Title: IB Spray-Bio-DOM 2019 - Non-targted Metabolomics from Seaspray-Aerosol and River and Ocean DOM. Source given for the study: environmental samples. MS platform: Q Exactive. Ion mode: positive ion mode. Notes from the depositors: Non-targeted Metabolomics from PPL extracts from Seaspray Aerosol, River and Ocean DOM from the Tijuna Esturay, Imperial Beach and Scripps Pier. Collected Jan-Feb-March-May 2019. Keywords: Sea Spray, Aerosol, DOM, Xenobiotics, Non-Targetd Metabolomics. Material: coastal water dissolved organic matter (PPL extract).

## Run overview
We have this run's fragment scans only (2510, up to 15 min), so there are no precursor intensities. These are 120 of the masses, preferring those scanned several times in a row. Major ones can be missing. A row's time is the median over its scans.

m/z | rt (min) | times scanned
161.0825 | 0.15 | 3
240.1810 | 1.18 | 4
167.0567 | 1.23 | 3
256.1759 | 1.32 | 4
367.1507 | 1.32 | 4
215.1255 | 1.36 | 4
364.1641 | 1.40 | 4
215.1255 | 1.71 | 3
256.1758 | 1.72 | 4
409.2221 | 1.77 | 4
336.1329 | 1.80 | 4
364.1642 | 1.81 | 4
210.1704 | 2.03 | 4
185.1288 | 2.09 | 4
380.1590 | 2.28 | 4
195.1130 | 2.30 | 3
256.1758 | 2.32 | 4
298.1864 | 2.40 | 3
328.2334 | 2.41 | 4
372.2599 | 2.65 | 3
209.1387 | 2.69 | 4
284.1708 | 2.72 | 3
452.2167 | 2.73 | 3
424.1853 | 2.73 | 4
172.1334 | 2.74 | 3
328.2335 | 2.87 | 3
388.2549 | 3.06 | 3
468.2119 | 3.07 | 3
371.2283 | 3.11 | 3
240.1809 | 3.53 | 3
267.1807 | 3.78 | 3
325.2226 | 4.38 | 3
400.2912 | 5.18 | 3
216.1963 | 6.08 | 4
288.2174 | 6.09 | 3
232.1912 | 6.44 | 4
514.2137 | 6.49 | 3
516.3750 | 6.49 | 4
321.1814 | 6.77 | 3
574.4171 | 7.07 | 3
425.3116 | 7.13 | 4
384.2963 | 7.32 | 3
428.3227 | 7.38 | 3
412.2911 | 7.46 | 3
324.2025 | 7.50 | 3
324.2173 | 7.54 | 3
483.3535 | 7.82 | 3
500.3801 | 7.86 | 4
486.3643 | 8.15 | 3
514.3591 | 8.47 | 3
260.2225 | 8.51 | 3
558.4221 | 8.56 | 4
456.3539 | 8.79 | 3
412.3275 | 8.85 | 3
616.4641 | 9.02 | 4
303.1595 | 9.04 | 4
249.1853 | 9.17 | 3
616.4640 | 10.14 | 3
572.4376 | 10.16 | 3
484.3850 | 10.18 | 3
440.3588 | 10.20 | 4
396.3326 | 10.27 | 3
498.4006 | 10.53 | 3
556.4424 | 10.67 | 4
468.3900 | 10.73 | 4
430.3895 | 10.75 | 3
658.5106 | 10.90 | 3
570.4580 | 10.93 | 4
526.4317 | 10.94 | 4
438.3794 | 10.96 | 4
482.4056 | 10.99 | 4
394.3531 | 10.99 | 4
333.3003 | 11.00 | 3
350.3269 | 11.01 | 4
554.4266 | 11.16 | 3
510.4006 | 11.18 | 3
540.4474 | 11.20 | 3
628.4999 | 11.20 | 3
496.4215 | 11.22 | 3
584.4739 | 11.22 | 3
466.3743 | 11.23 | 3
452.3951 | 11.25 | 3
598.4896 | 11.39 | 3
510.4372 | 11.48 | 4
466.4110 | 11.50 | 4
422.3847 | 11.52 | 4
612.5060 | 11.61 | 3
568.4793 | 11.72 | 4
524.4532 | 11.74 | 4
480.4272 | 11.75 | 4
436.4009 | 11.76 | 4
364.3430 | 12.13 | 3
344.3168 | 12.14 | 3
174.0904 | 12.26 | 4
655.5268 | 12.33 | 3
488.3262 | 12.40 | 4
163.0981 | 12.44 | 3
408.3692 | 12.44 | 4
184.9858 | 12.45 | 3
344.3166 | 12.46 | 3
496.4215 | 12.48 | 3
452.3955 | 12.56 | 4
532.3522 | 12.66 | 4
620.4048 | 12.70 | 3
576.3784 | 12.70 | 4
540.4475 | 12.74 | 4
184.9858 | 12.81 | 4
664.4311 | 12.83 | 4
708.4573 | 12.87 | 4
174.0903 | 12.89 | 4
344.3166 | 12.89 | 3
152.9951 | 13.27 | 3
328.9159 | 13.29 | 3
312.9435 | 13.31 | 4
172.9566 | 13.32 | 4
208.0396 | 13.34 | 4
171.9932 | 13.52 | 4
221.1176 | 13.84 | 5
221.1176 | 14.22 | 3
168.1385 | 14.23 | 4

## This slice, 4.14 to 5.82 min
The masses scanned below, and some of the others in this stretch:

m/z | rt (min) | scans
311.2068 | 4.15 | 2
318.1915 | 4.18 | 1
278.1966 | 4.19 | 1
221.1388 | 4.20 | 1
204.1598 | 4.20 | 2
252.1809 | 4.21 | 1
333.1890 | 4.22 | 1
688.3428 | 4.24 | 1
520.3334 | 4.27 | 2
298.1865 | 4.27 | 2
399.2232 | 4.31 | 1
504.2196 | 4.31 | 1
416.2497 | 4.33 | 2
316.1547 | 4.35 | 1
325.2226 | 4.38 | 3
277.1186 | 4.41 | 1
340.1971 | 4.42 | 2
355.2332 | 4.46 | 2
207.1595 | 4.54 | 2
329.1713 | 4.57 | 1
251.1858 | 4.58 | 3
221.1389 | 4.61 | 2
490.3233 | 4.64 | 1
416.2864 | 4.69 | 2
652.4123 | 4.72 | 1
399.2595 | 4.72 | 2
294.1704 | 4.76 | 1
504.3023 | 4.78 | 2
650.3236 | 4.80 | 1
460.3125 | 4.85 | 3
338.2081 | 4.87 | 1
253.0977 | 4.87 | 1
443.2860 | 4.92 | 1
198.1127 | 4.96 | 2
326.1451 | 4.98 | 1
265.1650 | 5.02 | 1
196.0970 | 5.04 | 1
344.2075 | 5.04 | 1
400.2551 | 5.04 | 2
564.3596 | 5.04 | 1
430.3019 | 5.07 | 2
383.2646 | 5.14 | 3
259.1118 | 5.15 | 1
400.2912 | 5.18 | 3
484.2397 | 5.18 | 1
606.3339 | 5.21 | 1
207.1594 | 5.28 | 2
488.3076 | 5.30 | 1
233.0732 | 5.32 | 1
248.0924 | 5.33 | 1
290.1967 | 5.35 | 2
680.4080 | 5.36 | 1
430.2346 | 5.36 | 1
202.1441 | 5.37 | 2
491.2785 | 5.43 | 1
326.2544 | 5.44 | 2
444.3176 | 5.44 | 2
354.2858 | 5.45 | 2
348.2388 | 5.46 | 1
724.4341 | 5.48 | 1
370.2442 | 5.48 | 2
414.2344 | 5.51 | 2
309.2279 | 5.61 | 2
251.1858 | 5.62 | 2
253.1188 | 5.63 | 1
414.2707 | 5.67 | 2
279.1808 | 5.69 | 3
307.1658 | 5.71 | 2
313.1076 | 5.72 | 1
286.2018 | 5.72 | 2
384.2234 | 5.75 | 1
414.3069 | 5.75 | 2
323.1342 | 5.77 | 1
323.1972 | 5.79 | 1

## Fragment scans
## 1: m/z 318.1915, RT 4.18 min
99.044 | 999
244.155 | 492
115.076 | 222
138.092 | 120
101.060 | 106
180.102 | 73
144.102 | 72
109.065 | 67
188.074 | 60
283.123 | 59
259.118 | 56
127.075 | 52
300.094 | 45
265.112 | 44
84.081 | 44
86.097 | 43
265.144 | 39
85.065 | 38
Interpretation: Formula candidates: C15H28NO6+, score 0.57. If C15H28NO6+: peaks explained: 259.118 C12H19O6+, 244.155 C12H22NO4+, 144.102 C7H14NO2+, 138.092 C8H12NO+, 127.075 C7H11O2+, 115.076 C6H11O2+, 109.065 C7H9O+, 101.060 C5H9O2+, 99.044 C5H7O2+, 86.097 C5H12N+, 84.081 C5H10N+.

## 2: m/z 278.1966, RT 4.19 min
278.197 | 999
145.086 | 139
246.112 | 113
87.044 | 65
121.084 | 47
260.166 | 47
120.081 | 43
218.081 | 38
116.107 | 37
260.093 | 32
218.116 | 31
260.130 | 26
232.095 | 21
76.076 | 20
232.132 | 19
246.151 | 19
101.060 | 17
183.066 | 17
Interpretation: Best ion formula, uncertain: C13H28NO5+. This ion alone may not settle the call.

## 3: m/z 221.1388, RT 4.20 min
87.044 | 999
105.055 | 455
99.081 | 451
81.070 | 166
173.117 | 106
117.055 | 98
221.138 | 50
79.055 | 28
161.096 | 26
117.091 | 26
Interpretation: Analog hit: 2,2'-(Oxydimethanediyl)bis(2-ethylpropane-1,3-diol) | CCC(CO)(CO)COCC(CC)(CO)CO | [M+H]+ | delta -30.0470 | -C2H6. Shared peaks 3, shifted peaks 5. Likely C10H20O5, observed as [M+H]+. The scaffold is a hypothesis.
Assigned peaks:
81.070 = C6H9+
87.044 = C4H7O2+
99.081 = C6H11O+
105.055 = C4H9O3+
117.055 = C5H9O3+
117.091 = C6H13O2+
173.117 = C9H17O3+ (CH4O2 lost)
221.138 = C10H21O5+ (precursor)

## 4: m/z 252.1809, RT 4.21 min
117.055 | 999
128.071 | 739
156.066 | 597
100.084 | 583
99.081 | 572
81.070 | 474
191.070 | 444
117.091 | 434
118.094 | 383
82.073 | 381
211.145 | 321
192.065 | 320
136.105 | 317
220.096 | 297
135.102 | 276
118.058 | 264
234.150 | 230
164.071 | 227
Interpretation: Best ion formula, uncertain: C11H26NO5+. This ion alone may not settle the call.

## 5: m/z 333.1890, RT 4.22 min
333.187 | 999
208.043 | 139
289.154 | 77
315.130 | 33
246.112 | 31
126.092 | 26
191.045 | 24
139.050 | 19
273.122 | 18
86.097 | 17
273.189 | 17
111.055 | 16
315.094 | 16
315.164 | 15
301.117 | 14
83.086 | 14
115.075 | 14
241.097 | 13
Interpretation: Fragments with one fitting formula: 139.050 C6H7N2O2+, 126.092 C7H12NO+, 115.075 C6H11O2+, 111.055 C5H7N2O+, 86.097 C5H12N+, 83.086 C6H11+.

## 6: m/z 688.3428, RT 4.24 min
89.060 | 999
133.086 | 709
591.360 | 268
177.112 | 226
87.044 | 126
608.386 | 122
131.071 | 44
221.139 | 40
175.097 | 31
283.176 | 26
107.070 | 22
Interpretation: Best ion formula, uncertain: C26H58NO17S+.
Assigned peaks:
87.044 = C4H7O2+
89.060 = C4H9O2+
131.071 = C6H11O3+
177.112 = C8H17O4+
221.139 = C10H21O5+
591.360 = C26H55O14+ (H3NO3S lost)
Candidates for C26H54O17S [M+NH4]+, with the chance of each:
O=S(=O)(O)OCCOCCOCCOCCOCCOCCOCCOCCOCCOCCOCCOCCOCCO (49%)
something else (51%)

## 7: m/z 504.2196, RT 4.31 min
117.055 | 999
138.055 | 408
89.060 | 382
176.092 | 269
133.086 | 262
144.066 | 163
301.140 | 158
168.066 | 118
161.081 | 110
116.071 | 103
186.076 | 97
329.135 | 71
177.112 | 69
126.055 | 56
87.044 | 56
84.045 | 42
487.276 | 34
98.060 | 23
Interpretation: The ion is C21H34N3O11+.
Assigned peaks:
84.045 = C4H6NO+
87.044 = C4H7O2+
89.060 = C4H9O2+
116.071 = C5H10NO2+
117.055 = C5H9O3+
126.055 = C6H8NO2+
138.055 = C7H8NO2+
144.066 = C6H10NO3+
161.081 = C7H13O4+
168.066 = C8H10NO3+
176.092 = C7H14NO4+
177.112 = C8H17O4+
186.076 = C8H12NO4+
301.140 = C13H21N2O6+
329.135 = C14H21N2O7+

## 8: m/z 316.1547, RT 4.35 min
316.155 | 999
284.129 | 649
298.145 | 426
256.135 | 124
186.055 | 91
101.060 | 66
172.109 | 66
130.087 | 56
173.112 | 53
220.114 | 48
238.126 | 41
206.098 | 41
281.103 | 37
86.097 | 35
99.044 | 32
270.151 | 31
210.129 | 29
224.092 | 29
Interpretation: C18H22NO4+; most likely C18H21NO4 as [M+H]+. No structure assigned.
Assigned peaks:
86.097 = C5H12N+
99.044 = C5H7O2+
101.060 = C5H9O2+
130.087 = C6H12NO2+
186.055 = C11H8NO2+
206.098 = C15H12N+
210.129 = C15H16N+
224.092 = C11H14NO4+ (C7H8 lost)
284.129 = C17H18NO3+ (CH4O lost)
298.145 = C18H20NO3+ (H2O lost)
316.155 = C18H22NO4+ (precursor)

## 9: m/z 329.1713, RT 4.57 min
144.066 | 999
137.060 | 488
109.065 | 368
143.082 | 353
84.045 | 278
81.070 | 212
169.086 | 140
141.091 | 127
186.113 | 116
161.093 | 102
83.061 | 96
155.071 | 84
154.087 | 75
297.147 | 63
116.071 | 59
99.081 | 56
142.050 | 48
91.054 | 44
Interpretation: C15H25N2O6+; most likely C15H24N2O6 as [M+H]+. No structure assigned.
Assigned peaks:
81.070 = C6H9+
83.061 = C4H7N2+
84.045 = C4H6NO+
91.054 = C7H7+
99.081 = C6H11O+
109.065 = C7H9O+
116.071 = C5H10NO2+
137.060 = C8H9O2+
141.091 = C8H13O2+
142.050 = C6H8NO3+
143.082 = C6H11N2O2+
144.066 = C6H10NO3+
154.087 = C8H12NO2+
155.071 = C8H11O3+
161.093 = C6H13N2O3+
169.086 = C9H13O3+
186.113 = C9H16NO3+
Candidates for C15H24N2O6 [M+H]+, with the chance of each:
COC(=O)CCCCC=CC(=O)NC(CCC(N)=O)C(=O)OC (in silico) (13%)
something else (87%)

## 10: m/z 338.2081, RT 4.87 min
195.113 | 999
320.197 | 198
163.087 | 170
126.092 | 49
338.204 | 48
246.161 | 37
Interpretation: C17H28N3O4+; most likely C17H27N3O4 as [M+H]+. No structure assigned.
Assigned peaks:
126.092 = C7H12NO+
163.087 = C9H11N2O+
195.113 = C10H15N2O2+
320.197 = C17H26N3O3+ (H2O lost)
338.204 = C17H28N3O4+ (precursor)

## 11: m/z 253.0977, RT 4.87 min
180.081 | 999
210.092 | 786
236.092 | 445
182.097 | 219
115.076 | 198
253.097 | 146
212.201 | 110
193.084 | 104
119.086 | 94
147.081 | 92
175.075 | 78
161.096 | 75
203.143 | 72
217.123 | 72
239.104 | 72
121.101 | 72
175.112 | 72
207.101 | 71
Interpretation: C15H13N2O2+; most likely C15H12N2O2 as [M+H]+. No structure assigned.
Assigned peaks:
175.075 = C11H11O2+ (C4H2N2 lost)
180.081 = C13H10N+ (C2H3NO2 lost)
182.097 = C13H12N+ (C2HNO2 lost)
210.092 = C14H12NO+ (HNCO lost)
253.097 = C15H13N2O2+ (precursor)

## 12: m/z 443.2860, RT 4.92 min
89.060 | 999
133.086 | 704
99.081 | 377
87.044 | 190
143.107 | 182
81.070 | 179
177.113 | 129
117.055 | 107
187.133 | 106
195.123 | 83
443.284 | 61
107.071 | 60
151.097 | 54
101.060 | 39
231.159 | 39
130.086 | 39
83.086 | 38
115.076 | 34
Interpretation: C20H43O10+; most likely C20H42O10 as [M+H]+. No structure assigned.
Assigned peaks:
81.070 = C6H9+
87.044 = C4H7O2+
89.060 = C4H9O2+
99.081 = C6H11O+
107.071 = C4H11O3+
117.055 = C5H9O3+
143.107 = C8H15O2+
151.097 = C6H15O4+
177.113 = C8H17O4+
187.133 = C10H19O3+
195.123 = C8H19O5+
443.284 = C20H43O10+ (precursor)
Candidates for C20H42O10 [M+H]+, with the chance of each:
CCC(CO)(COCCOCCOCCO)COCCOCCOCCOCCO (in silico) (8%)
CCC(COCCOCCO)(COCCOCCO)COCCOCCOCCO (7%)
CCC(O)COCCOCCOCCOCCOCCOCCOCCOCCO (4%)
OCCOCCOCCOCCOCCCCC(O)COCCOCCOCCO (in silico) (3%)
something else (78%)

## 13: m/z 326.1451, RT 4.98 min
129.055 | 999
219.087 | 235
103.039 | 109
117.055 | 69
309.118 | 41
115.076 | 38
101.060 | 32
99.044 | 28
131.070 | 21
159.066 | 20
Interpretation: C12H24NO9+; most likely C12H20O9 as [M+NH4]+. No structure assigned.
Assigned peaks:
103.039 = C4H7O3+
117.055 = C5H9O3+
129.055 = C6H9O3+
219.087 = C9H15O6+
309.118 = C12H21O9+ (NH3 lost)
Candidates for C12H20O9 [M+NH4]+, with the chance of each:
methyl 2-[2,3-bis(2-methoxy-2-oxoethoxy)propoxy]acetate, COC(=O)COCC(COCC(=O)OC)OCC(=O)OC (31%)
2,3-bis(acetyloxymethoxy)propoxymethyl acetate, CC(=O)OCOCC(COCOC(C)=O)OCOC(C)=O (6%)
2,3-bis(2-hydroxypropanoyloxy)propyl 2-hydroxypropanoate, CC(O)C(=O)OCC(COC(=O)C(C)O)OC(=O)C(C)O (4%)
something else (59%)

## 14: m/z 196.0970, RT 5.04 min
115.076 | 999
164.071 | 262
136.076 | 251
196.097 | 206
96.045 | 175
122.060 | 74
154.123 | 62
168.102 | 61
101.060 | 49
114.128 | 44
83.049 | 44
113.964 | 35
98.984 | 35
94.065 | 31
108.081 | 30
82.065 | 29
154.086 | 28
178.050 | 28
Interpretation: The ion is C10H14NO3+.
Assigned peaks:
83.049 = C5H7O+
96.045 = C5H6NO+
101.060 = C5H9O2+ (C5H5NO lost)
115.076 = C6H11O2+ (C4H3NO lost)
122.060 = C7H8NO+ (C3H6O2 lost)
136.076 = C8H10NO+ (C2H4O2 lost)
164.071 = C9H10NO2+ (CH4O lost)
168.102 = C9H14NO2+ (CO lost)
196.097 = C10H14NO3+ (precursor)

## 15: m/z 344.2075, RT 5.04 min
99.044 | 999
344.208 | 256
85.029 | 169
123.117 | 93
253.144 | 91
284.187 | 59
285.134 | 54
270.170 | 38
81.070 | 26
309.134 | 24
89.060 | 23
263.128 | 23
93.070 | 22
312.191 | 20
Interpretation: Best ion formula, uncertain: C17H30NO6+.
Assigned peaks:
85.029 = C4H5O2+
99.044 = C5H7O2+
123.117 = C9H15+
253.144 = C14H21O4+ (C3H9NO2 lost)
284.187 = C15H26NO4+ (C2H4O2 lost)
285.134 = C14H21O6+ (C3H9N lost)
344.208 = C17H30NO6+ (precursor)

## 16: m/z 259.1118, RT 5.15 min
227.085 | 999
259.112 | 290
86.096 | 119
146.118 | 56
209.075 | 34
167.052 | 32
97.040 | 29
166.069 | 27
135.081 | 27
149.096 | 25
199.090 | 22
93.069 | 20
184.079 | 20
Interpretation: C11H18N2O3S, [M+H]+: COC(=O)CCCCC1SCC2NC(=O)NC21 or an isomer (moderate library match).
Assigned peaks:
97.040 = C4H5N2O+
166.069 = C9H12NS+ (C2H7NO3 lost)
167.052 = C9H11OS+ (C2H8N2O2 lost)
184.079 = C9H14NOS+ (C2H5NO2 lost)
199.090 = C9H15N2OS+ (C2H4O2 lost)
209.075 = C10H13N2OS+
227.085 = C10H15N2O2S+ (CH4O lost)
259.112 = C11H19N2O3S+ (precursor)

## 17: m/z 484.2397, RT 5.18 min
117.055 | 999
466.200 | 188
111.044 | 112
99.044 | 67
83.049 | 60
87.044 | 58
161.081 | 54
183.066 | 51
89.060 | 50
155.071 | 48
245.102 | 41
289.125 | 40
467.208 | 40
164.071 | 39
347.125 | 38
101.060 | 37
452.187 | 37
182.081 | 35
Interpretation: C20H38NO12+; most likely C20H34O12 as [M+NH4]+. No structure assigned.
Assigned peaks:
83.049 = C5H7O+
87.044 = C4H7O2+
89.060 = C4H9O2+
99.044 = C5H7O2+
111.044 = C6H7O2+
117.055 = C5H9O3+
155.071 = C8H11O3+
161.081 = C7H13O4+
183.066 = C9H11O4+
245.102 = C11H17O6+

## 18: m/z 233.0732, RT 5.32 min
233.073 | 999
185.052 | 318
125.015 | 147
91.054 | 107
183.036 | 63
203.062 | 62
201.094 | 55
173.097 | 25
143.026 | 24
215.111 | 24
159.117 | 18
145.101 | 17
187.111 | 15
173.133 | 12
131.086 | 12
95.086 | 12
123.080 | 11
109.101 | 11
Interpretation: C13H14O2P+; most likely C13H13O2P as [M+H]+. No structure assigned.
Assigned peaks:
143.026 = C6H8O2P+ (C7H6 lost)
233.073 = C13H14O2P+ (precursor)
Candidates for C13H13O2P [M+H]+, with the chance of each:
(Diphenylphosphoryl)methanol, O=P(CO)(c1ccccc1)c1ccccc1 (46%)
something else (54%)

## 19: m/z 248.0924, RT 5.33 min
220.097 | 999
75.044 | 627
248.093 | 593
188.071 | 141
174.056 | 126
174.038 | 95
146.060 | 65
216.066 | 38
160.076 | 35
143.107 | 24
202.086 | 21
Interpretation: C13H14NO4+; most likely C13H13NO4 as [M+H]+. No structure assigned.
Assigned peaks:
75.044 = C3H7O2+
146.060 = C9H8NO+
174.056 = C10H8NO2+ (C3H6O2 lost)
188.071 = C11H10NO2+ (C2H4O2 lost)
220.097 = C12H14NO3+ (CO lost)
248.093 = C13H14NO4+ (precursor)
Candidates for C13H13NO4 [M+H]+, with the chance of each:
COC(OC)c1cc(C(=O)O)nc2ccccc12 (in silico) (13%)
something else (87%)

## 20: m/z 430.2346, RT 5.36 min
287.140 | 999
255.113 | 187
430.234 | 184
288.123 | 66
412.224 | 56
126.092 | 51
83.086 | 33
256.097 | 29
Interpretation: The ion is C23H32N3O5+.
Assigned peaks:
126.092 = C7H12NO+
255.113 = C15H15N2O2+
287.140 = C16H19N2O3+
288.123 = C16H18NO4+
412.224 = C23H30N3O4+ (H2O lost)
430.234 = C23H32N3O5+ (precursor)

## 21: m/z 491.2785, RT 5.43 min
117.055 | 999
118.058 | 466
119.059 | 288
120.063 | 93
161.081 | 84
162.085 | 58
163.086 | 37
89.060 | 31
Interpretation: Fragments with one fitting formula: 161.081 C7H13O4+, 117.055 C5H9O3+.

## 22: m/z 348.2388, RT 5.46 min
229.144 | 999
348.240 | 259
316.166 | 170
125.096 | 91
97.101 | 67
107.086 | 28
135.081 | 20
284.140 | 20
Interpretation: Formula candidates: C17H34NO6+, score 0.73. If C17H34NO6+: fragment formulas: 229.144 C12H21O4+, 125.096 C8H13O+, 97.101 C7H13+.

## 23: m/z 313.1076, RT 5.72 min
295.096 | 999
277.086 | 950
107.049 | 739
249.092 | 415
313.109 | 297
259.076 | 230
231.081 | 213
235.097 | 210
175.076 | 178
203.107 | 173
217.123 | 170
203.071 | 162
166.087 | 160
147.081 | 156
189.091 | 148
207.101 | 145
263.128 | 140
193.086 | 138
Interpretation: The ion is C18H17O5+.
Assigned peaks:
107.049 = C7H7O+
147.081 = C10H11O+
175.076 = C11H11O2+
189.091 = C12H13O2+
193.086 = C11H13O3+
203.071 = C12H11O3+
231.081 = C17H11O+
249.092 = C17H13O2+ (CH2O2 + H2O lost)
259.076 = C18H11O2+ (3 H2O lost)
277.086 = C18H13O3+ (2 H2O lost)
295.096 = C18H15O4+ (H2O lost)
313.109 = C18H17O5+ (precursor)

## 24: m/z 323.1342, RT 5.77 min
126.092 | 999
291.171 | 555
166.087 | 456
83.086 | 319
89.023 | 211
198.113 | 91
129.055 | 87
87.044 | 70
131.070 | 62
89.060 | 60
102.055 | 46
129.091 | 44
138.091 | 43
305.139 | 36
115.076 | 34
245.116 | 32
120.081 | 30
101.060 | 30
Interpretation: Best ion formula, uncertain: C13H23O9+. This ion alone may not settle the call. Some main peaks are unassigned, so the spectrum may be mixed.

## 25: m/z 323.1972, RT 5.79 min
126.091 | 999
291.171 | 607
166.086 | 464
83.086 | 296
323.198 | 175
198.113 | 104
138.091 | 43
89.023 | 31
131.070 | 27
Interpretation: C17H27N2O4+; most likely C17H26N2O4 as [M+H]+. No structure assigned.
Assigned peaks:
83.086 = C6H11+
126.091 = C7H12NO+
138.091 = C8H12NO+
166.086 = C9H12NO2+
198.113 = C10H16NO3+
291.171 = C16H23N2O3+ (CH4O lost)
323.198 = C17H27N2O4+ (precursor)

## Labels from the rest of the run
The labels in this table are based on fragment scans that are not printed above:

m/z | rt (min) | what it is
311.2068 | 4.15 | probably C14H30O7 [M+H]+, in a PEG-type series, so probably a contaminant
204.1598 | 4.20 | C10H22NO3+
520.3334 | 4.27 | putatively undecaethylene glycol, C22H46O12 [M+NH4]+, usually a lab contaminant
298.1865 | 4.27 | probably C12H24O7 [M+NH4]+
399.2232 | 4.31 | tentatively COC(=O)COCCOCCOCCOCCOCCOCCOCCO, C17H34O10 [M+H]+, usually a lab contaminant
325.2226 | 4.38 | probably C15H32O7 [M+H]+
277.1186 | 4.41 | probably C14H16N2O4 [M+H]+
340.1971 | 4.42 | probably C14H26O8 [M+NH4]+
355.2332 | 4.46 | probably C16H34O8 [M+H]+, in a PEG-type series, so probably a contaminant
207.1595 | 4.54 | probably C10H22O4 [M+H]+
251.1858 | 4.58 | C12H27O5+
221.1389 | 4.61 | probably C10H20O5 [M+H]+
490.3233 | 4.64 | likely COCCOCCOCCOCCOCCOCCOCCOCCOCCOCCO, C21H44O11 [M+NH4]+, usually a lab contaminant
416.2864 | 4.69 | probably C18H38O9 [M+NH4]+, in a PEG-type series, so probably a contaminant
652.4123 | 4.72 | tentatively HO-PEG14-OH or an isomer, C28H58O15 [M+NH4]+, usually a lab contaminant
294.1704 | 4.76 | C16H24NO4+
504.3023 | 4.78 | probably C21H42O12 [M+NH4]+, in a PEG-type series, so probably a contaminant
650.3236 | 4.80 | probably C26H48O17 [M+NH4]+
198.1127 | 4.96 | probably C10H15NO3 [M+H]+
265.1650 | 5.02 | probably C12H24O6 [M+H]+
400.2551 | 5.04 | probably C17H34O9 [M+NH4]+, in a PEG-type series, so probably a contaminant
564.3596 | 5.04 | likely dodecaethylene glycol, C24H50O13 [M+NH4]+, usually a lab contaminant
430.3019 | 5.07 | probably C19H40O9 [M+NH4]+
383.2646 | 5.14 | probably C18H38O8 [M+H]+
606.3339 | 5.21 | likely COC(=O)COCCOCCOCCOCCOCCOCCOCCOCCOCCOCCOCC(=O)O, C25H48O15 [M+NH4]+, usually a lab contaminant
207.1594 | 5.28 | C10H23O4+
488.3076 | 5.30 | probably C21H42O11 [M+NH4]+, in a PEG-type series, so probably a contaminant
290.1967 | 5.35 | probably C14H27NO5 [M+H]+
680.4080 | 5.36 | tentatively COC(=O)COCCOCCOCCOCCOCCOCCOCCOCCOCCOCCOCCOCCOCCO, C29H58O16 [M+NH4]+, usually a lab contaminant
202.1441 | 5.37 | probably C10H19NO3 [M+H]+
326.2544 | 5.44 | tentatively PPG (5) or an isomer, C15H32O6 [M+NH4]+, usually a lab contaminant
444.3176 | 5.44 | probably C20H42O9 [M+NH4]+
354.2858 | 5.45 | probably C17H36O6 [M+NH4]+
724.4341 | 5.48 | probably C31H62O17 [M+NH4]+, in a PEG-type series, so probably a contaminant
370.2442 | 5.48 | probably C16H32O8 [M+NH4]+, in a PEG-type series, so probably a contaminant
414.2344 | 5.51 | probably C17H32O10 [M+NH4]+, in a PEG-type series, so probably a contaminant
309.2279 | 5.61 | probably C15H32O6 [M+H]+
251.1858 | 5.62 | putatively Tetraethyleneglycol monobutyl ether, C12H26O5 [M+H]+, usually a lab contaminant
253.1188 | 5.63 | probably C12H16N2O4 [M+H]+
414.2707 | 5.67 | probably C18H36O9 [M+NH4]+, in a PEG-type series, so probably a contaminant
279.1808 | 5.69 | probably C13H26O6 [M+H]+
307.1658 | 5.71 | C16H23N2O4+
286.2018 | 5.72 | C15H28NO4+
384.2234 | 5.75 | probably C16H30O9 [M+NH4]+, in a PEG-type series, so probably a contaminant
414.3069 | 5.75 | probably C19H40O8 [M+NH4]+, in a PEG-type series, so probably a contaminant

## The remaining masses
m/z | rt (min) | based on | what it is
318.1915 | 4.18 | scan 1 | unknown
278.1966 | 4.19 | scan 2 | tentatively C13H28NO5+
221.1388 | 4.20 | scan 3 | probably C10H20O5 [M+H]+
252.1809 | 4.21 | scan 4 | tentatively C11H26NO5+
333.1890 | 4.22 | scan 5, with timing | probably [M+Na]+ of the molecule that gives 311.2068 (C14H30O7), in a PEG-type series, so probably a contaminant
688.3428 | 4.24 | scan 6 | tentatively C26H58NO17S+, in a PEG-type series, so probably a contaminant
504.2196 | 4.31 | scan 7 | C21H34N3O11+
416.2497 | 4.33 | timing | probably [M+NH4]+ of the molecule that gives 399.2232 (tentatively COC(=O)COCCOCCOCCOCCOCCOCCOCCO), usually a lab contaminant
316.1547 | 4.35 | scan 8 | probably C18H21NO4 [M+H]+
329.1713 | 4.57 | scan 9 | probably C15H24N2O6 [M+H]+
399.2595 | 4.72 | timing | probably [M+H]+ of the molecule that gives 416.2864 (C18H38O9), in a PEG-type series, so probably a contaminant
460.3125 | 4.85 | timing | probably [M+NH4]+ of the molecule that gives 443.2860 (C20H42O10), in a PEG-type series, so probably a contaminant
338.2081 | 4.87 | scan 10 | probably C17H27N3O4 [M+H]+
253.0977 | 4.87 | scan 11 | probably C15H12N2O2 [M+H]+
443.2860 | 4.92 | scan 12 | probably C20H42O10 [M+H]+, in a PEG-type series, so probably a contaminant
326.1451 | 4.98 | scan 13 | probably C12H20O9 [M+NH4]+
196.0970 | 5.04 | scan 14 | C10H14NO3+
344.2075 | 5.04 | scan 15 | tentatively C17H30NO6+
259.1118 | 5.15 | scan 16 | tentatively COC(=O)CCCCC1SCC2NC(=O)NC21 or an isomer, C11H18N2O3S [M+H]+
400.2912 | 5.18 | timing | probably [M+NH4]+ of the molecule that gives 383.2646 (C18H38O8)
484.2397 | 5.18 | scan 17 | probably C20H34O12 [M+NH4]+
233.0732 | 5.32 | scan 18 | probably C13H13O2P [M+H]+
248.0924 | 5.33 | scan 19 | probably C13H13NO4 [M+H]+
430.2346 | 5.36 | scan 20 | C23H32N3O5+
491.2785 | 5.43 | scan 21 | unknown
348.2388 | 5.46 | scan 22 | unknown
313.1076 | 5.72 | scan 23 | C18H17O5+
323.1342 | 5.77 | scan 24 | tentatively C13H23O9+ (the spectrum may be mixed)
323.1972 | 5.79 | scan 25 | probably C17H26N2O4 [M+H]+

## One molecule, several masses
- At 4.15 min, 2 masses probably come from one molecule, C14H30O7, in a PEG-type series, so probably a contaminant: 311.2068 [M+H]+ and 333.1890 [M+Na]+.
- At 4.31 min, 2 masses probably come from one molecule, tentatively COC(=O)COCCOCCOCCOCCOCCOCCOCCO (C17H34O10), usually a lab contaminant: 399.2232 [M+H]+ and 416.2497 [M+NH4]+.
- At 4.69 min, 2 masses probably come from one molecule, C18H38O9, in a PEG-type series, so probably a contaminant: 416.2864 [M+NH4]+ and 399.2595 [M+H]+.
- At 4.92 min, 2 masses probably come from one molecule, C20H42O10, in a PEG-type series, so probably a contaminant: 443.2860 [M+H]+ and 460.3125 [M+NH4]+.
- At 5.14 min, 2 masses probably come from one molecule, C18H38O8: 383.2646 [M+H]+ and 400.2912 [M+NH4]+.